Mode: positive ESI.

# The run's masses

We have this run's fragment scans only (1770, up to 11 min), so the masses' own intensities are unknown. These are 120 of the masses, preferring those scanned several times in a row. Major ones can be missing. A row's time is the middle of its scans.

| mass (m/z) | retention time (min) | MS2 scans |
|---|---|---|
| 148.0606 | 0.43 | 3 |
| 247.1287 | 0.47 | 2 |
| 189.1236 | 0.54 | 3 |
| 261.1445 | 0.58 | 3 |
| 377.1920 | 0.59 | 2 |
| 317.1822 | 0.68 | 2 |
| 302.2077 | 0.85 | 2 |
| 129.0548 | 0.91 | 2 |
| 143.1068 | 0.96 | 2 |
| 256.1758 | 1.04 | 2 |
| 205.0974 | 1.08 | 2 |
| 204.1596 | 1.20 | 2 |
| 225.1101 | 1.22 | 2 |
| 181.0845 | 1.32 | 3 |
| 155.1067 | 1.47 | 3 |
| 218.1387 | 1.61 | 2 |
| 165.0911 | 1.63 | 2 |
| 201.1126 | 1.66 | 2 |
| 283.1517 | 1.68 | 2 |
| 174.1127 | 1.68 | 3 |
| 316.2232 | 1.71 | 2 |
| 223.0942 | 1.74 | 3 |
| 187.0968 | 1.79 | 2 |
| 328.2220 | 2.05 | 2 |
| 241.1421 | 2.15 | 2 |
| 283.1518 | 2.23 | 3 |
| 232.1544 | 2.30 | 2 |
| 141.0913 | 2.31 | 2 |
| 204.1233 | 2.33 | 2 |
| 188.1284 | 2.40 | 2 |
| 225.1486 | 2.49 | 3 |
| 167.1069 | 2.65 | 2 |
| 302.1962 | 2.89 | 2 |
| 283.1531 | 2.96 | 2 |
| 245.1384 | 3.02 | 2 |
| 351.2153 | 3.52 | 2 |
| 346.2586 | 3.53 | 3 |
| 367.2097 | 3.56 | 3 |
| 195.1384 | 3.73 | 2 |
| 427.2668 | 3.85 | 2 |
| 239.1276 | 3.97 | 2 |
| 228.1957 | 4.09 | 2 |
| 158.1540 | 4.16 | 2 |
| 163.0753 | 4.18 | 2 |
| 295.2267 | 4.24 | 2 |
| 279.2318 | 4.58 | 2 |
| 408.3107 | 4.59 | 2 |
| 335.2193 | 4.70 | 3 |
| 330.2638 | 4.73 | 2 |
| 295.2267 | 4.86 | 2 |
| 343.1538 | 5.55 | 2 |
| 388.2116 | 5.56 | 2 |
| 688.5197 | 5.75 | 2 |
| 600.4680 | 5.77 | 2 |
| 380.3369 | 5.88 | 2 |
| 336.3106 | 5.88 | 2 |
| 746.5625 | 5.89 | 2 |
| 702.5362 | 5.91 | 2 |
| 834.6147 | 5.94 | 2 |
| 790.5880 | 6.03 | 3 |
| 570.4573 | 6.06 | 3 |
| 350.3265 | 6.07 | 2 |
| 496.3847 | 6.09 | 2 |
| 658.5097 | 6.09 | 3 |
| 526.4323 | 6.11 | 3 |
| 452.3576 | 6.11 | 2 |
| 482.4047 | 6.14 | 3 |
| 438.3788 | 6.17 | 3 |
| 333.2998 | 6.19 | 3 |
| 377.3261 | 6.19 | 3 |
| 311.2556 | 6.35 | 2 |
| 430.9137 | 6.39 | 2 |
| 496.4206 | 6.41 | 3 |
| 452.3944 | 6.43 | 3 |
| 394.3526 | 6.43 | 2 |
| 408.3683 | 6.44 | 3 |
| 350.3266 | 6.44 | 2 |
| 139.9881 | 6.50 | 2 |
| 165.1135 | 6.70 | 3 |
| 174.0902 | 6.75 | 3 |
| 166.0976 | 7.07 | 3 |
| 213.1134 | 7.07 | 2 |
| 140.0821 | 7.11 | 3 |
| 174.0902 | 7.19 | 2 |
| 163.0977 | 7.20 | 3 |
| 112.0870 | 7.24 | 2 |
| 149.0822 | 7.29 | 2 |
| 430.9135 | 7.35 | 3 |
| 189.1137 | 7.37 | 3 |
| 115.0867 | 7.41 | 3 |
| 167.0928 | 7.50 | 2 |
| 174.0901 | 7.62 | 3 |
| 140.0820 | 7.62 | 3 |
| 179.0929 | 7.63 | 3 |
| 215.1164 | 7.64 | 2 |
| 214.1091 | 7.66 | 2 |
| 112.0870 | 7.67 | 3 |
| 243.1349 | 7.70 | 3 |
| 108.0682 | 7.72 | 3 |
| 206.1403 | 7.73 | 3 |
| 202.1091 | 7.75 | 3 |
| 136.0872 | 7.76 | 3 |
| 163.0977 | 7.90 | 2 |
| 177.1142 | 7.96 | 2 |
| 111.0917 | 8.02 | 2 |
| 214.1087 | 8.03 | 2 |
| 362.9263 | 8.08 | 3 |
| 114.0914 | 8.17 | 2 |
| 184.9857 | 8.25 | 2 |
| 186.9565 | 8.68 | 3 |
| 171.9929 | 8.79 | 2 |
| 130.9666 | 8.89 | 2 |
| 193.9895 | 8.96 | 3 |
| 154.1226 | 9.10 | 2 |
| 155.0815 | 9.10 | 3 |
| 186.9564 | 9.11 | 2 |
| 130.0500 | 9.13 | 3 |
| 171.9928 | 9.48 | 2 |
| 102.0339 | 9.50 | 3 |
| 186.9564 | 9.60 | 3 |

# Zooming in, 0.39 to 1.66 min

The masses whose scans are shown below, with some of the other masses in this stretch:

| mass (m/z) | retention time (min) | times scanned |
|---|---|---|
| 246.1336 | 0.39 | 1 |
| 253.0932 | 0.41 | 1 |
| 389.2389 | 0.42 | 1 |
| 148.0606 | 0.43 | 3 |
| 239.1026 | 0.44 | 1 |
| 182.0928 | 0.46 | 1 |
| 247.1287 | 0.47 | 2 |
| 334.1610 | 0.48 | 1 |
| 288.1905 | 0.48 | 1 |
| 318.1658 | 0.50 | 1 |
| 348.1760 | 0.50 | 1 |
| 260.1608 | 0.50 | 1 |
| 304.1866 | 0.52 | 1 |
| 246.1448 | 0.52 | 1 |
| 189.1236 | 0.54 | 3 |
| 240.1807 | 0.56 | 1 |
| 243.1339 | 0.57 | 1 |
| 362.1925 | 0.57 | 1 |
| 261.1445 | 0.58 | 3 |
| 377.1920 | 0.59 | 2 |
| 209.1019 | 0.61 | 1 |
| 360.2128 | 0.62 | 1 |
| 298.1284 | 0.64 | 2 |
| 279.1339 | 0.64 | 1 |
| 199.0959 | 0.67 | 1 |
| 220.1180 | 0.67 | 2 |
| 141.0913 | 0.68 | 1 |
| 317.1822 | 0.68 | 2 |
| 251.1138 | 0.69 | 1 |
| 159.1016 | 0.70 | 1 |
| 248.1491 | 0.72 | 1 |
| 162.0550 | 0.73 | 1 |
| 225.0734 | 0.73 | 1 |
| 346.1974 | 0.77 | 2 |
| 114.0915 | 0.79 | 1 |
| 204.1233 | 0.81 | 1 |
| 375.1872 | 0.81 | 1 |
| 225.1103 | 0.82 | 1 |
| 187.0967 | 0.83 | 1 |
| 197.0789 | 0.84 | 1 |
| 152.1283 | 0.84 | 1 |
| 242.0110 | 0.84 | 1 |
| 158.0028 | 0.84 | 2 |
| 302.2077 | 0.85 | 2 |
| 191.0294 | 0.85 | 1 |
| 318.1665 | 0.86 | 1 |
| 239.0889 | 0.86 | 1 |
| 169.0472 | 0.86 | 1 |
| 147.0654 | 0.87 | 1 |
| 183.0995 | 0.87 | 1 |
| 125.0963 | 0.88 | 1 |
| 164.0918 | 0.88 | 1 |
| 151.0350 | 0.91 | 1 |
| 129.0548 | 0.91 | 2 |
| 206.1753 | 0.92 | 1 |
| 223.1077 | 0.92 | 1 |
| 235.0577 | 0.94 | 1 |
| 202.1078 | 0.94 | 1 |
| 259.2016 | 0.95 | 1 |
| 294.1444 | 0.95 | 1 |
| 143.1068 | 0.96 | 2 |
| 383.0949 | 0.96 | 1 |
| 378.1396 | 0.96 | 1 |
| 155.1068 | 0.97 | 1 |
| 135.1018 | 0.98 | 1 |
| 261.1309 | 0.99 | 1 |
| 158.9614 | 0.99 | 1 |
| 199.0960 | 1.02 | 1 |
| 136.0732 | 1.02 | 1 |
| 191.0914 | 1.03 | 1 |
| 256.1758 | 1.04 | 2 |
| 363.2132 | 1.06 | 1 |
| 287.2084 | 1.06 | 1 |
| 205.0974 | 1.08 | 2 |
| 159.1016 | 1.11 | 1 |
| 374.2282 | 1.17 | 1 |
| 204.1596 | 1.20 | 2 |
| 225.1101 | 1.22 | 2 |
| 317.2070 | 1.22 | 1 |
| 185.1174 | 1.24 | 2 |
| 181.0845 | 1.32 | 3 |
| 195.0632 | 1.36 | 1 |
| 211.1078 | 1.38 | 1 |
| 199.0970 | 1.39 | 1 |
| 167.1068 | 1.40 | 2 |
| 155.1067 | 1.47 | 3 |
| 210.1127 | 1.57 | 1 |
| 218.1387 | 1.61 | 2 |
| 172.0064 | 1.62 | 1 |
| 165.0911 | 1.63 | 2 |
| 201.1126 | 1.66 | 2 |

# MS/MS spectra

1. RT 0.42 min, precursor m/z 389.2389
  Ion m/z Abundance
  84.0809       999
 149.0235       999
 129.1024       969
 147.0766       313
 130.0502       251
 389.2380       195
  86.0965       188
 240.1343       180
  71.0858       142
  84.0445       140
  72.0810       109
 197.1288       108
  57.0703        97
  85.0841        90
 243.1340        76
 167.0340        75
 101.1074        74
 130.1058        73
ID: Likely formula C17H32N4O6 ([M+H]+, ion C17H33N4O6+).
Annotated peaks:
m/z 57.0703 C4H9+
m/z 71.0858 C5H11+
m/z 72.0810 C4H10N+
m/z 84.0445 C4H6NO+
m/z 84.0809 C5H10N+
m/z 86.0965 C5H12N+
m/z 101.1074 C5H13N2+
m/z 129.1024 C6H13N2O+
m/z 130.0502 C5H8NO3+
m/z 147.0766 C5H11N2O3+
m/z 149.0235 C8H5O3+
m/z 167.0340 C8H7O4+
m/z 197.1288 C10H17N2O2+
m/z 240.1343 C11H18N3O3+
m/z 243.1340 C11H19N2O4+
m/z 389.2380 precursor
Candidates for C17H32N4O6 [M+H]+, with the chance of each:
Lys-Glu-Ile, CCC(C)C(NC(=O)C(CCC(=O)O)NC(=O)C(N)CCCCN)C(=O)O: 8%
Lys-Glu-Leu, CC(C)CC(NC(=O)C(CCC(=O)O)NC(=O)C(N)CCCCN)C(=O)O: 8%
none of these: 84%

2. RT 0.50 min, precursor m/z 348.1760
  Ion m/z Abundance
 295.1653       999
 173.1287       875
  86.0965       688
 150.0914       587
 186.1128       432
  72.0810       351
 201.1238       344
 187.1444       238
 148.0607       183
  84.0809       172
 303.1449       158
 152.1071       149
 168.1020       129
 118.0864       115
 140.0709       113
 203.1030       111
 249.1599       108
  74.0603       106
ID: Likely formula C14H25N3O7 ([M+H]+, ion C14H26N3O7+). Class: Polypeptides.
Annotated peaks:
m/z 72.0810 C4H10N+
m/z 74.0603 C3H8NO+
m/z 84.0809 C5H10N+
m/z 86.0965 C5H12N+
m/z 118.0864 C5H12NO2+
m/z 140.0709 C7H10NO2+
m/z 148.0607 C5H10NO4+
m/z 150.0914 C9H12NO+
m/z 152.1071 C9H14NO+
m/z 168.1020 C9H14NO2+
m/z 173.1287 C8H17N2O2+
m/z 186.1128 C9H16NO3+
m/z 187.1444 C9H19N2O2+
m/z 201.1238 C9H17N2O3+
m/z 203.1030 C8H15N2O4+

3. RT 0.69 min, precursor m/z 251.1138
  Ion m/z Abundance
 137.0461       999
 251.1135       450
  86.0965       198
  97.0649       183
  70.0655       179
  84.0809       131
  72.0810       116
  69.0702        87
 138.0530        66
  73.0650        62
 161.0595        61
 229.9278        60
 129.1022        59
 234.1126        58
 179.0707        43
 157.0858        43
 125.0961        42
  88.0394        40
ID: Best ion formula, uncertain: C11H15N4O3+.
Annotated peaks:
m/z 69.0702 C5H9+
m/z 70.0655 C4H8N+
m/z 72.0810 C4H10N+
m/z 73.0650 C4H9O+
m/z 84.0809 C5H10N+
m/z 86.0965 C5H12N+
m/z 88.0394 C3H6NO2+
m/z 97.0649 C6H9O+
m/z 125.0961 C8H13O+
m/z 137.0461 C5H5N4O+
m/z 157.0858 C8H13O3+ (loss of C3H2N4)
m/z 251.1135 precursor

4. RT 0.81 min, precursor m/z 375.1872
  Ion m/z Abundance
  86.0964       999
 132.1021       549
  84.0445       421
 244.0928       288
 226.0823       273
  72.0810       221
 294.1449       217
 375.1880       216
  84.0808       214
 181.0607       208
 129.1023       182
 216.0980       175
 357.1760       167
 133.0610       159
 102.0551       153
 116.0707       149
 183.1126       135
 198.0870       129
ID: Tentatively Asn-Glu-Ile, CCC(C)C(NC(=O)C(CCC(=O)O)NC(=O)C(N)CC(N)=O)C(=O)O or a related isomer (C15H26N4O7, [M+H]+).
Annotated peaks:
m/z 72.0810 C4H10N+
m/z 84.0445 C4H6NO+
m/z 84.0808 C5H10N+
m/z 86.0964 C5H12N+
m/z 102.0551 C4H8NO2+
m/z 116.0707 C5H10NO2+
m/z 129.1023 C6H13N2O+
m/z 132.1021 C6H14NO2+
m/z 133.0610 C4H9N2O3+
m/z 181.0607 C8H9N2O3+
m/z 183.1126 C9H15N2O2+
m/z 198.0870 C8H12N3O3+
m/z 216.0980 C8H14N3O4+
m/z 226.0823 C9H12N3O4+
m/z 244.0928 C9H14N3O5+
m/z 294.1449 C14H20N3O4+
m/z 357.1760 C15H25N4O6+ (loss of H2O)
m/z 375.1880 precursor
Candidates for C15H26N4O7 [M+H]+, with the chance of each:
Asn-Glu-Ile, CCC(C)C(NC(=O)C(CCC(=O)O)NC(=O)C(N)CC(N)=O)C(=O)O: 34%
Asn-Glu-Leu, CC(C)CC(NC(=O)C(CCC(=O)O)NC(=O)C(N)CC(N)=O)C(=O)O: 3%
none of these: 63%

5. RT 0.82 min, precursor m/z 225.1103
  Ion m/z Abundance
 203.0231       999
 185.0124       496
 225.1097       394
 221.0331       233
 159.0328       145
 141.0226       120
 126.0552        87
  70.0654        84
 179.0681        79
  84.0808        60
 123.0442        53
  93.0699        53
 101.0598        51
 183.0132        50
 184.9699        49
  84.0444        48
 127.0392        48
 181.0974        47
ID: Best ion formula, uncertain: C10H18NaO4+. This ion alone may not settle the call. Some main peaks are unassigned, so the spectrum may be mixed.

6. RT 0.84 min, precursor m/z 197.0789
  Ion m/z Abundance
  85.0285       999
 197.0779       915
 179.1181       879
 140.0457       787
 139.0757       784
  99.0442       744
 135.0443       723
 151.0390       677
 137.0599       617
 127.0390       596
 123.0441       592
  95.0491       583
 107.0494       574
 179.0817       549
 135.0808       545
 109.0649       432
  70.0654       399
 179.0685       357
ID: The ion at 99.0442 would be the monomer if this is a proton-bound dimer. Precursor loses H2O to 179.0685. Small ions: 140.0457 C5H6N3O2+, 127.0390 C6H7O3+, 123.0441 C7H7O2+, 99.0442 C5H7O2+, 95.0491 C6H7O+, 85.0285 C4H5O2+. No formula scored well. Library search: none.

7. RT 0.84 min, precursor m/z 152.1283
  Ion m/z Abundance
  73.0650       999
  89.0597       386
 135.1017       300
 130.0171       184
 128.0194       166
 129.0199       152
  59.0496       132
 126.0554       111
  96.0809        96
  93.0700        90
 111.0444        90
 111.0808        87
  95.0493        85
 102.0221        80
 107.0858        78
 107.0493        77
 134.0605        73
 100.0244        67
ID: [M+NH4]+ of C6H14O3; best candidate, uncertain: 2-(2-Ethoxyethoxy)ethanol, CCOCCOCCO. Class: Organooxygen compounds.
Annotated peaks:
m/z 59.0496 C3H7O+
m/z 73.0650 C4H9O+
m/z 89.0597 C4H9O2+
m/z 135.1017 C6H15O3+ (loss of NH3)
Candidates for C6H14O3 [M+NH4]+, with the chance of each:
2-(2-Ethoxyethoxy)ethanol, CCOCCOCCO: 69%
none of these: 31%

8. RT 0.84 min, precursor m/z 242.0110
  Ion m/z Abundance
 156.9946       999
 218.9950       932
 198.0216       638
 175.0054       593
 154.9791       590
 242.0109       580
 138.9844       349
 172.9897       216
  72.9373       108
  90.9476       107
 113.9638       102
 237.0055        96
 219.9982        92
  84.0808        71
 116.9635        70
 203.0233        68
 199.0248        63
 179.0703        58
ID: Probably not a sample metabolite as such: iron adduct ion, FeC8H12NO4+.

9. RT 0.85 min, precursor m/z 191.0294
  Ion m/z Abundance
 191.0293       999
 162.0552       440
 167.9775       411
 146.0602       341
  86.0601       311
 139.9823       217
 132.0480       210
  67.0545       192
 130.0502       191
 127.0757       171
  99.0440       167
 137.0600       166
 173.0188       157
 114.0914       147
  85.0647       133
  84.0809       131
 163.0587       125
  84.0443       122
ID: Precursor loses H2O to 173.0188. No formula scored well. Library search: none.

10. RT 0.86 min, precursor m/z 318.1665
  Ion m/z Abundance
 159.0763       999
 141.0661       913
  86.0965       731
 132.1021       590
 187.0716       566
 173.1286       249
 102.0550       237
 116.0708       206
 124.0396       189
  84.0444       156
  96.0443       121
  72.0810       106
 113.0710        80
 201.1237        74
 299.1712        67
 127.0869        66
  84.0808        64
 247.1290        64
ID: Tentatively Gly-Glu-Leu, CC(C)CC(NC(=O)C(CCC(=O)O)NC(=O)CN)C(=O)O or a related isomer (C13H23N3O6, [M+H]+). Class: Carboxylic acids and derivatives.
Annotated peaks:
m/z 72.0810 C4H10N+
m/z 84.0444 C4H6NO+
m/z 84.0808 C5H10N+
m/z 86.0965 C5H12N+
m/z 96.0443 C5H6NO+
m/z 102.0550 C4H8NO2+
m/z 113.0710 C5H9N2O+
m/z 116.0708 C5H10NO2+
m/z 124.0396 C6H6NO2+
m/z 127.0869 C6H11N2O+
m/z 132.1021 C6H14NO2+
m/z 141.0661 C6H9N2O2+
m/z 159.0763 C6H11N2O3+
m/z 173.1286 C8H17N2O2+
m/z 187.0716 C7H11N2O4+
m/z 201.1237 C9H17N2O3+
m/z 247.1290 C10H19N2O5+ (loss of C3H5NO)
Candidates for C13H23N3O6 [M+H]+, with the chance of each:
Gly-Glu-Leu, CC(C)CC(NC(=O)C(CCC(=O)O)NC(=O)CN)C(=O)O: 33%
Gly-Glu-Ile, CCC(C)C(NC(=O)C(CCC(=O)O)NC(=O)CN)C(=O)O: 9%
none of these: 58%

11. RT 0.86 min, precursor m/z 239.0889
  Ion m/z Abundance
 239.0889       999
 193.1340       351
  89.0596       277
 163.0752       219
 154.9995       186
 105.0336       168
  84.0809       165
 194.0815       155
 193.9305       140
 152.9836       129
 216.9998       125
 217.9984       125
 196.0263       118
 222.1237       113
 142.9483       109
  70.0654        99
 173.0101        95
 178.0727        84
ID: Small ions: 89.0596 C4H9O2+, 84.0809 C5H10N+, 70.0654 C4H8N+. Commonly read as 89.0596 (polyethylene glycol unit), 84.0809 (lysine or pipecolate immonium), 70.0654 (proline immonium), though other structures fit. No formula scored well. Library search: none.

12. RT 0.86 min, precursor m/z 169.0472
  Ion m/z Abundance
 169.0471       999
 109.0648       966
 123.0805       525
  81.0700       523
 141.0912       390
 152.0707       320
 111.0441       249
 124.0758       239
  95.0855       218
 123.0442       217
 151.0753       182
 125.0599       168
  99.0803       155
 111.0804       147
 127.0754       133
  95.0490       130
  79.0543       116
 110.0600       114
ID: No formula scored well. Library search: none.

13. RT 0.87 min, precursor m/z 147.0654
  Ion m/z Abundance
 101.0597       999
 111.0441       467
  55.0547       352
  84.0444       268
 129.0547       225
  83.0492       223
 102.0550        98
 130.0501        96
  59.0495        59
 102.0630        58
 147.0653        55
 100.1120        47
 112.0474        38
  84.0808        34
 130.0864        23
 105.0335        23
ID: Level 2: adipic acid | C6H10O4 | [M+H]+ | O=C(O)CCCCC(=O)O Stereochemistry is not determined. (Lipids and lipid-like molecules > Fatty Acyls).
Annotated peaks:
m/z 55.0547 C4H7+ (loss of C2H4O4)
m/z 59.0495 C3H7O+ (loss of C3H4O3)
m/z 83.0492 C5H7O+ (loss of CH2O2 + H2O)
m/z 101.0597 C5H9O2+ (loss of CH2O2)
m/z 111.0441 C6H7O2+ (loss of 2 H2O)
m/z 129.0547 C6H9O3+ (loss of H2O)
m/z 147.0653 precursor

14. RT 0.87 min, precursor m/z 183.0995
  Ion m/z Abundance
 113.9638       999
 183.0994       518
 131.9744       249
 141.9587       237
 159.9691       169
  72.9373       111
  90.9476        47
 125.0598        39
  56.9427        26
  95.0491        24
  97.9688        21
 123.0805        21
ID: Reads as inorganic or metal-containing ion.

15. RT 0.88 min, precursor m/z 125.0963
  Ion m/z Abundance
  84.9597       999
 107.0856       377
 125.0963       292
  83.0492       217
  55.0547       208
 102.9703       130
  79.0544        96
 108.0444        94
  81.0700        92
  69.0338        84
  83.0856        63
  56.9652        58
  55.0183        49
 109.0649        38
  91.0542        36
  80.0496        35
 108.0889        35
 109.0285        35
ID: Likely formula C8H12O ([M+H]+, ion C8H13O+). Some main peaks are unassigned, so the spectrum may be mixed.

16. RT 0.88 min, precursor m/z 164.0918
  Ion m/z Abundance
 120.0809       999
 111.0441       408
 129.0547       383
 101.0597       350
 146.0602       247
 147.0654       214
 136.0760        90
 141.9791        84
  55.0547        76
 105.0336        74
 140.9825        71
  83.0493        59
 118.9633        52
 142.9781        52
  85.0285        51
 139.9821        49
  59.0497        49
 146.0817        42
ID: Comes out with scan 13, and the two masses fit one molecule, C6H10O4, as [M+H]+ there and [M+NH4]+ here. That would make the ion C6H14NO4+.
Annotated peaks:
m/z 55.0547 C4H7+
m/z 59.0497 C3H7O+
m/z 83.0493 C5H7O+
m/z 85.0285 C4H5O2+
m/z 101.0597 C5H9O2+ (loss of CH5NO2)
m/z 111.0441 C6H7O2+ (loss of 2 H2O + NH3)
m/z 129.0547 C6H9O3+ (loss of H2O + NH3)
m/z 147.0654 C6H11O4+ (loss of NH3)

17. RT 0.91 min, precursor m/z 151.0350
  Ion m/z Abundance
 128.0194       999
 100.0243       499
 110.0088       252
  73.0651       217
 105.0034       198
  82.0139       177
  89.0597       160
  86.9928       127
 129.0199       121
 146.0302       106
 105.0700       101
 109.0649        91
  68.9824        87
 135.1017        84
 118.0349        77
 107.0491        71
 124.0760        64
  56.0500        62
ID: Probably not a sample metabolite as such: magnesium adduct ion, MgC5H7N2O2+.

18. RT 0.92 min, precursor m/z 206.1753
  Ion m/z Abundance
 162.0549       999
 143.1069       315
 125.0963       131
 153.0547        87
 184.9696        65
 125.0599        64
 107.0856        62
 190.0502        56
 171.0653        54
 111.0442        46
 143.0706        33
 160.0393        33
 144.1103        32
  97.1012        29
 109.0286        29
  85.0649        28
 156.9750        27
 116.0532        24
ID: Likely formula C10H20O3 ([M+NH4]+, ion C10H24NO3+). Some main peaks are unassigned, so the spectrum may be mixed.

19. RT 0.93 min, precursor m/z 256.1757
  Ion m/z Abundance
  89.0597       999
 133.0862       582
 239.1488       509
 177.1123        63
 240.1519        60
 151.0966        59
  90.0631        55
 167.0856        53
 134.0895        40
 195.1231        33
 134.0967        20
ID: [M+NH4]+ of C10H22O6: pentaethylene glycol, OCCOCCOCCOCCOCCO. Class: Organooxygen compounds.
Annotated peaks:
m/z 89.0597 C4H9O2+
m/z 133.0862 C6H13O3+
m/z 151.0966 C6H15O4+
m/z 177.1123 C8H17O4+
m/z 239.1488 C10H23O6+ (loss of NH3)
Candidates for C10H22O6 [M+NH4]+, with the chance of each:
pentaethylene glycol, OCCOCCOCCOCCOCCO: 91%
none of these: 9%

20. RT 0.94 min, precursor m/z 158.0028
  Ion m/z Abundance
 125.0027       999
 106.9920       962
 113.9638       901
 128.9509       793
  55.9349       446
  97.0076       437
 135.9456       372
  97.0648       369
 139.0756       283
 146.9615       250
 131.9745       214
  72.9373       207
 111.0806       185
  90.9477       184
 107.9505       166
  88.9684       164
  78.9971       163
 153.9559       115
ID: Probably not a sample metabolite as such: iron adduct ion, FeC5H10O2+.

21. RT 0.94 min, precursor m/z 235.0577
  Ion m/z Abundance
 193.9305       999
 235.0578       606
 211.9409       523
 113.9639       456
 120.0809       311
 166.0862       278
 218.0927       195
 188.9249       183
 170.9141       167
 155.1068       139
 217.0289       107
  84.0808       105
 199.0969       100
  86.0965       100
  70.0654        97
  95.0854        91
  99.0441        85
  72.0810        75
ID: Reads as inorganic or metal-containing ion. This scan alone may not settle the call.

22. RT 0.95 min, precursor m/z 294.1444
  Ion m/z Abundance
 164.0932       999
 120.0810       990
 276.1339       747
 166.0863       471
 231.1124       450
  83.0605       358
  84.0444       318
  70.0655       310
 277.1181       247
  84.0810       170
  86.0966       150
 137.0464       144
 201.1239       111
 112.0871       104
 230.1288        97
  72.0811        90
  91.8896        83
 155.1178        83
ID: Composition C14H20N3O4+; not identified further. Class: Carboxylic acids and derivatives.
Annotated peaks:
m/z 70.0655 C4H8N+
m/z 72.0811 C4H10N+
m/z 83.0605 C4H7N2+
m/z 84.0444 C4H6NO+
m/z 84.0810 C5H10N+
m/z 86.0966 C5H12N+
m/z 112.0871 C5H10N3+
m/z 120.0810 C8H10N+
m/z 137.0464 C7H7NO2+•
m/z 155.1178 C8H15N2O+
m/z 166.0863 C9H12NO2+
m/z 201.1239 C9H17N2O3+ (loss of C5H3NO)
m/z 230.1288 C13H16N3O+ (loss of CH2O2 + H2O)
m/z 231.1124 C13H15N2O2+ (loss of CH5NO2)
m/z 276.1339 C14H18N3O3+ (loss of H2O)
m/z 277.1181 C14H17N2O4+ (loss of NH3)

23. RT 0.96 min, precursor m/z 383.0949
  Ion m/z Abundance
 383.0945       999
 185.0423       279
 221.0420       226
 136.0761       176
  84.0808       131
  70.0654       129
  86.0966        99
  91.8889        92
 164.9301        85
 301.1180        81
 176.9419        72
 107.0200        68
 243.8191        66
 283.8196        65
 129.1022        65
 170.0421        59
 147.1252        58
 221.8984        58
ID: Precursor loses C6H10O5 to 221.0420. Small ions: 136.0761 C8H10NO+, 129.1022 C6H13N2O+, 86.0966 C5H12N+, 84.0808 C5H10N+, 70.0654 C4H8N+. Commonly read as 136.0761 (tyrosine immonium), 86.0966 (leucine or isoleucine immonium), 84.0808 (lysine or pipecolate immonium), though other structures fit. No formula scored well. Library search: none.

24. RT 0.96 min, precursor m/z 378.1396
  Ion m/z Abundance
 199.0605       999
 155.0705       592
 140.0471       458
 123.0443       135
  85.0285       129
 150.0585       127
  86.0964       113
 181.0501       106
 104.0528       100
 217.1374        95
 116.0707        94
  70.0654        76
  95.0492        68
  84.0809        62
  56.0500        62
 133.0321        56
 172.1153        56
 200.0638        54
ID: Likely formula C15H20O10 ([M+NH4]+, ion C15H24NO10+). Class: Tannins.
Annotated peaks:
m/z 85.0285 C4H5O2+
m/z 95.0492 C6H7O+
m/z 123.0443 C7H7O2+
m/z 140.0471 C7H8O3+•
m/z 155.0705 C8H11O3+
m/z 181.0501 C9H9O4+
m/z 199.0605 C9H11O5+
Candidates for C15H20O10 [M+NH4]+, with the chance of each:
Benzoic acid + 1O, 2MeO, O-Hex, COc1cc(C(=O)OC2OC(CO)C(O)C(O)C2O)cc(OC)c1O: 16%
Glucosyringic acid, COc1cc(C(=O)O)cc(OC)c1OC1OC(CO)C(O)C(O)C1O: 9%
none of these: 75%

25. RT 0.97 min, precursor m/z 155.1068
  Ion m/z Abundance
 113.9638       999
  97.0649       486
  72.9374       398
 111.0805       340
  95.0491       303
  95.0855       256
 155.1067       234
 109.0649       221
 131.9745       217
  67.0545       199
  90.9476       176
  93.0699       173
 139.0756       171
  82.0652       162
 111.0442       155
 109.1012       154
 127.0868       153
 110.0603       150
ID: Precursor loses CH2O2 to 109.1012, C2H6O to 109.0649, C2H4O2 to 95.0855. Small ions: 139.0756 C8H11O2+, 127.0868 C6H11N2O+, 111.0805 C7H11O+, 111.0442 C6H7O2+, 110.0603 C6H8NO+, 109.1012 C8H13+, 109.0649 C7H9O+, 97.0649 C6H9O+, 95.0855 C7H11+, 95.0491 C6H7O+, 93.0699 C7H9+, 82.0652 C5H8N+, 67.0545 C5H7+. No formula scored well. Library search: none.

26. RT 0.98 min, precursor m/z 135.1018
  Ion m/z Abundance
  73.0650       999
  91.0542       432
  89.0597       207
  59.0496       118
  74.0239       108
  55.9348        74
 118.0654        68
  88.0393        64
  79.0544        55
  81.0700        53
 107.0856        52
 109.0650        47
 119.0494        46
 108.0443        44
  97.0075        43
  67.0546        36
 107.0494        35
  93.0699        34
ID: Likely 2-(2-Ethoxyethoxy)ethanol, CCOCCOCCO (C6H14O3, [M+H]+). Class: Organooxygen compounds. This scan alone may not settle the call.
Annotated peaks:
m/z 59.0496 C3H7O+ (loss of C3H8O2)
m/z 73.0650 C4H9O+ (loss of C2H6O2)
m/z 81.0700 C6H9+ (loss of 3 H2O)
m/z 89.0597 C4H9O2+ (loss of C2H6O)
Candidates for C6H14O3 [M+H]+, with the chance of each:
2-(2-Ethoxyethoxy)ethanol, CCOCCOCCO: 78%
none of these: 22%

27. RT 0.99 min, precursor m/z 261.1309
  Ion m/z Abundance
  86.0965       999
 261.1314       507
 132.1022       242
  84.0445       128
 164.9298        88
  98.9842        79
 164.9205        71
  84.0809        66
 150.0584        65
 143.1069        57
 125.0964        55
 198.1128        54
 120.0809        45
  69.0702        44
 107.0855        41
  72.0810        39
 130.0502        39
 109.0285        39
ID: Appears at about the same time as scan 19, and together they fit one molecule, C10H22O6, as [M+NH4]+ there and [M+Na]+ here. Going by this scan only: Small ions: 132.1022 C6H14NO2+, 125.0964 C8H13O+, 86.0965 C5H12N+, 84.0809 C5H10N+, 84.0445 C4H6NO+. Commonly read as 86.0965 (leucine or isoleucine immonium), though other structures fit. No formula scored well. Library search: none.

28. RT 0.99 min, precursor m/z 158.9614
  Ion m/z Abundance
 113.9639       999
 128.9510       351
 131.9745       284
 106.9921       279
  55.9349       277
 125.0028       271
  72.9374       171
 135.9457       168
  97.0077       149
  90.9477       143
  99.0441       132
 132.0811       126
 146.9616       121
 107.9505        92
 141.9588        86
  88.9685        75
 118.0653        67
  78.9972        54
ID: Reads as salt cluster ion.

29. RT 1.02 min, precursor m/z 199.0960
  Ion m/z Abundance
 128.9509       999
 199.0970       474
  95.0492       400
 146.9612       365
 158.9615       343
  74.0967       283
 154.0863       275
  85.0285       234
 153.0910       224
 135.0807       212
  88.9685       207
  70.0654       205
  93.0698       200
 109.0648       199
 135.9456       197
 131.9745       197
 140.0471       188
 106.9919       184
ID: Precursor loses CH2O2 to 153.0910, CH2O2 + H2O to 135.0807. Small ions: 154.0863 C8H12NO2+, 135.0807 C9H11O+, 109.0648 C7H9O+, 95.0492 C6H7O+, 93.0698 C7H9+, 85.0285 C4H5O2+, 70.0654 C4H8N+. Commonly read as 70.0654 (proline immonium), though other structures fit. No formula scored well. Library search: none.

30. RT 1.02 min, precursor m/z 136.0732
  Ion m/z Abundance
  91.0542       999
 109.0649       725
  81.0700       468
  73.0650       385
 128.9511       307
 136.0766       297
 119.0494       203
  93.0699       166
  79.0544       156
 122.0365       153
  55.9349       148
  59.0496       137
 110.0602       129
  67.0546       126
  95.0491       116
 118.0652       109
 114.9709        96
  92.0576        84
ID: Best ion formula, uncertain: C8H10NO+.
Annotated peaks:
m/z 59.0496 C3H7O+ (loss of C5H3N)
m/z 67.0546 C5H7+ (loss of C3H3NO)
m/z 79.0544 C6H7+ (loss of C2H3NO)
m/z 81.0700 C6H9+ (loss of C2HNO)
m/z 91.0542 C7H7+ (loss of CH3NO)
m/z 93.0699 C7H9+ (loss of HNCO)
m/z 95.0491 C6H7O+ (loss of C2H3N)
m/z 109.0649 C7H9O+ (loss of HCN)
m/z 110.0602 C6H8NO+ (loss of C2H2)
m/z 118.0652 C8H8N+ (loss of H2O)
m/z 119.0494 C8H7O+ (loss of NH3)
m/z 136.0766 precursor

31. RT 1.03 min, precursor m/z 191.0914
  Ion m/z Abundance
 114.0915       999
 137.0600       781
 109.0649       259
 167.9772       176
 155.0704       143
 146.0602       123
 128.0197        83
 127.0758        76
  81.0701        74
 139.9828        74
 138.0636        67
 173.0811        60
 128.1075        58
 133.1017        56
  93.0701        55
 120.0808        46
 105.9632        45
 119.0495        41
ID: Best ion formula, uncertain: C8H15O5+. Some main peaks are unassigned, so the spectrum may be mixed.

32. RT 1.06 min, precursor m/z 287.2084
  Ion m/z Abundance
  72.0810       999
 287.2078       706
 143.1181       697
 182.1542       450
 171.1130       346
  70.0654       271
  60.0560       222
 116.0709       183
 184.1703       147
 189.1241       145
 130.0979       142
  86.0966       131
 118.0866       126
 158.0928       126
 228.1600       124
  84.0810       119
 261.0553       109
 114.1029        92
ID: Likely formula C13H26N4O3 ([M+H]+, ion C13H27N4O3+). Class: Carboxylic acids and derivatives. This scan alone may not settle the call.
Annotated peaks:
m/z 70.0654 C4H8N+
m/z 72.0810 C4H10N+
m/z 84.0810 C5H10N+
m/z 86.0966 C5H12N+
m/z 114.1029 C5H12N3+
m/z 116.0709 C5H10NO2+
m/z 118.0866 C5H12NO2+
m/z 130.0979 C5H12N3O+
m/z 143.1181 C7H15N2O+
m/z 158.0928 C6H12N3O2+
m/z 171.1130 C8H15N2O2+
m/z 182.1542 C11H20NO+
m/z 184.1703 C11H22NO+
m/z 189.1241 C8H17N2O3+ (loss of C5H10N2)
m/z 228.1600 C12H22NO3+ (loss of CH5N3)
m/z 287.2078 precursor

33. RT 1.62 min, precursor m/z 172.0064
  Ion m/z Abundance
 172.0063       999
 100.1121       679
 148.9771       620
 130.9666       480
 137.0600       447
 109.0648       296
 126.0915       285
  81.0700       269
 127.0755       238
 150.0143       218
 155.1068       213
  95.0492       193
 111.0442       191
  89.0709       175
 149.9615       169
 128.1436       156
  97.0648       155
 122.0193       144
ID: No formula scored well. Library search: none.

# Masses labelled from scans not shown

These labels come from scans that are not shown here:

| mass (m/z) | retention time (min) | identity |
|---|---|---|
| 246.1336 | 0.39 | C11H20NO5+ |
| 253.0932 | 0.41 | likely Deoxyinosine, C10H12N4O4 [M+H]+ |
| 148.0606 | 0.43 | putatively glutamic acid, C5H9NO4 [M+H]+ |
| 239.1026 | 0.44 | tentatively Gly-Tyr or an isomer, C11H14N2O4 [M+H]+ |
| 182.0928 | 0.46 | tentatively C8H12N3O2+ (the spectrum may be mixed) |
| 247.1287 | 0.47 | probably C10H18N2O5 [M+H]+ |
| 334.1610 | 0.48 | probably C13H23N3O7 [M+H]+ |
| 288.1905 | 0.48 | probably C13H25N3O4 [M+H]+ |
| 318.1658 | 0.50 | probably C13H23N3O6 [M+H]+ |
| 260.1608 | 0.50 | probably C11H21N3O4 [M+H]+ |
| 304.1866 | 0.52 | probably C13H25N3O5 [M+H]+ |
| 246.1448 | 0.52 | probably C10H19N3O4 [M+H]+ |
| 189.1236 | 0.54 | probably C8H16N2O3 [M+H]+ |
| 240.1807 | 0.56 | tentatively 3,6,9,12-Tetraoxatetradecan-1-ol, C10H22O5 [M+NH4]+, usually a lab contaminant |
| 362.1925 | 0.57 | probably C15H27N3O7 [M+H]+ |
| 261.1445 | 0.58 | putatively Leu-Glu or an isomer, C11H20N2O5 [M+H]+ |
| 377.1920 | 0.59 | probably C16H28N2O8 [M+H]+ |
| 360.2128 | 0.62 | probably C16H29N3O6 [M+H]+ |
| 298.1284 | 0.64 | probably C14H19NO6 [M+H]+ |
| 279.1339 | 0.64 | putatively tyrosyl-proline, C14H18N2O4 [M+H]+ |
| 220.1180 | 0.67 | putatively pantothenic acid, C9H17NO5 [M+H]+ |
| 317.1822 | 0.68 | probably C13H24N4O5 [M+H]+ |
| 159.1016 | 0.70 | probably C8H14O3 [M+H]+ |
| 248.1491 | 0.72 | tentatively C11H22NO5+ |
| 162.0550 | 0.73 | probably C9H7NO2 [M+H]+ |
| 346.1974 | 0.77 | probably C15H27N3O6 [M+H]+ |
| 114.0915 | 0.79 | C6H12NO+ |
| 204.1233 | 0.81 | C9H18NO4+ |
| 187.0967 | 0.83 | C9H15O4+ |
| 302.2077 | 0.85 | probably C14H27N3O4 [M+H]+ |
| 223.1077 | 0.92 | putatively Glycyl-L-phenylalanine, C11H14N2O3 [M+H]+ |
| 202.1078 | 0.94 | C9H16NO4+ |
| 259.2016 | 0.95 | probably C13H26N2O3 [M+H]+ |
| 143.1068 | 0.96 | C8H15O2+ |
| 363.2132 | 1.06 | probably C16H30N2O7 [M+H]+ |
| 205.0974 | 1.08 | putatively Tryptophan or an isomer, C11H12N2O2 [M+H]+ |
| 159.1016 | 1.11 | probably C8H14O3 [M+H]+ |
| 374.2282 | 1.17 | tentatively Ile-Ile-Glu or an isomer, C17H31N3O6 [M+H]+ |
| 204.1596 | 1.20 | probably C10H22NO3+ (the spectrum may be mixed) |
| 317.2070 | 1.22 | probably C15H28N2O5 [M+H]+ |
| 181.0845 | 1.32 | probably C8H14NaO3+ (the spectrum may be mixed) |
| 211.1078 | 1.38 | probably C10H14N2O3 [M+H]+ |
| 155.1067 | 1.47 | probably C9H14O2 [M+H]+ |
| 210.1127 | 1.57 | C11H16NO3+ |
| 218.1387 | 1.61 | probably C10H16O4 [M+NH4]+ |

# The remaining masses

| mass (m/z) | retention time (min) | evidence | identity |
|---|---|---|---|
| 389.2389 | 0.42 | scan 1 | probably C17H32N4O6 [M+H]+ |
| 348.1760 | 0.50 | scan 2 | probably C14H25N3O7 [M+H]+ |
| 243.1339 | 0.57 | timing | probably [M+H-NH3]+ of the molecule that gives 260.1608 (C11H21N3O4) |
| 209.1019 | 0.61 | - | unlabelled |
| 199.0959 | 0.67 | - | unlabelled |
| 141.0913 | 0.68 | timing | probably [M+H-H2O]+ of the molecule that gives 159.1016 (C8H14O3) |
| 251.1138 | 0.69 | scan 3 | tentatively C11H15N4O3+ |
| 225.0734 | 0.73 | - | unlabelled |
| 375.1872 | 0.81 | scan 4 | tentatively Asn-Glu-Ile or an isomer, C15H26N4O7 [M+H]+ |
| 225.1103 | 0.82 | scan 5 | tentatively C10H18NaO4+ (the spectrum may be mixed) |
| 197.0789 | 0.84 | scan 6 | unlabelled |
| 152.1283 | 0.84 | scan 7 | tentatively 2-(2-Ethoxyethoxy)ethanol, C6H14O3 [M+NH4]+, usually a lab contaminant |
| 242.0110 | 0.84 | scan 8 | probably an iron adduct ion |
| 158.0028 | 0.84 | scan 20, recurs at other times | probably an iron adduct ion (perhaps background, or a peak's tail) |
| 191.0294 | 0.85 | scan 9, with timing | probably [M+2Na-H]+ of the molecule that gives 147.0654 (putatively adipic acid) |
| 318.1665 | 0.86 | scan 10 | tentatively Gly-Glu-Leu or an isomer, C13H23N3O6 [M+H]+ |
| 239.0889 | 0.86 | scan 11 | unlabelled |
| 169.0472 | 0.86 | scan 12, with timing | probably [M+Na]+ of the molecule that gives 147.0654 (putatively adipic acid) |
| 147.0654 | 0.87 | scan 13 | putatively adipic acid, C6H10O4 [M+H]+ |
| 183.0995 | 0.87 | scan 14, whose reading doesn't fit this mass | unlabelled |
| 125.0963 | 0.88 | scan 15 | probably C8H12O [M+H]+ (the spectrum may be mixed) |
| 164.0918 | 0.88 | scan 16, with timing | probably [M+NH4]+ of the molecule that gives 147.0654 (putatively adipic acid) |
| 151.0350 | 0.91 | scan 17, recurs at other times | probably a magnesium adduct ion (perhaps background, or a peak's tail) |
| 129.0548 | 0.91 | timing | probably [M+H-H2O]+ of the molecule that gives 147.0654 (putatively adipic acid) |
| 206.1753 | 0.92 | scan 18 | probably C10H20O3 [M+NH4]+ (the spectrum may be mixed) |
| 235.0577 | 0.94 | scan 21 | probably an inorganic or metal-containing ion |
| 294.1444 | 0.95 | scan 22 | C14H20N3O4+ |
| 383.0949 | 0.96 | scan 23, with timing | probably [M+Na]+ of the molecule that gives 378.1396 (C15H20O10) |
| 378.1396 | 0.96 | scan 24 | probably C15H20O10 [M+NH4]+ |
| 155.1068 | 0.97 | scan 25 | unlabelled |
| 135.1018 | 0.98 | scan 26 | likely 2-(2-Ethoxyethoxy)ethanol, C6H14O3 [M+H]+, usually a lab contaminant |
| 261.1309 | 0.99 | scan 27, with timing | probably [M+Na]+ of the molecule that gives 256.1758 (pentaethylene glycol), usually a lab contaminant |
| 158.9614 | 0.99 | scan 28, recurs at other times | probably a salt cluster ion (perhaps background, or a peak's tail) |
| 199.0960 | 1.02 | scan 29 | unlabelled |
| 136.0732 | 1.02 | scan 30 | tentatively C8H10NO+ |
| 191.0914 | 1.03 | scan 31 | tentatively C8H15O5+ (the spectrum may be mixed) |
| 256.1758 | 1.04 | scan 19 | pentaethylene glycol, C10H22O6 [M+NH4]+, usually a lab contaminant |
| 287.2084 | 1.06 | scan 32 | probably C13H26N4O3 [M+H]+ |
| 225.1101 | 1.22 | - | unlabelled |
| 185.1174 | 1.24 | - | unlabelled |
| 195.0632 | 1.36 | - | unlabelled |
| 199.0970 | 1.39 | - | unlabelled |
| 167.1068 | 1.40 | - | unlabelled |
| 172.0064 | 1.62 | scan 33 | unlabelled |
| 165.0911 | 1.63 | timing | probably [M+H-2H2O]+ of the molecule that gives 218.1387 (C10H16O4) |
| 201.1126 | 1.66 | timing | probably [M+H]+ of the molecule that gives 218.1387 (C10H16O4) |

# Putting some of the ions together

- At 0.50 min, 2 masses probably come from one molecule, C11H21N3O4: 260.1608 [M+H]+ and 243.1339 [M+H-NH3]+.
- At 0.70 min, 2 masses probably come from one molecule, C8H14O3: 159.1016 [M+H]+ and 141.0913 [M+H-H2O]+.
- At 0.87 min, 5 masses probably come from one molecule, putatively adipic acid (C6H10O4): 147.0654 [M+H]+, 169.0472 [M+Na]+, 164.0918 [M+NH4]+, 129.0548 [M+H-H2O]+ and 191.0294 [M+2Na-H]+.
- At 0.96 min, 2 masses probably come from one molecule, C15H20O10: 378.1396 [M+NH4]+ and 383.0949 [M+Na]+.
- At 1.04 min, 2 masses probably come from one molecule, pentaethylene glycol (C10H22O6), usually a lab contaminant: 256.1758 [M+NH4]+ and 261.1309 [M+Na]+.
- At 1.61 min, 3 masses probably come from one molecule, C10H16O4: 218.1387 [M+NH4]+, 201.1126 [M+H]+ and 165.0911 [M+H-2H2O]+.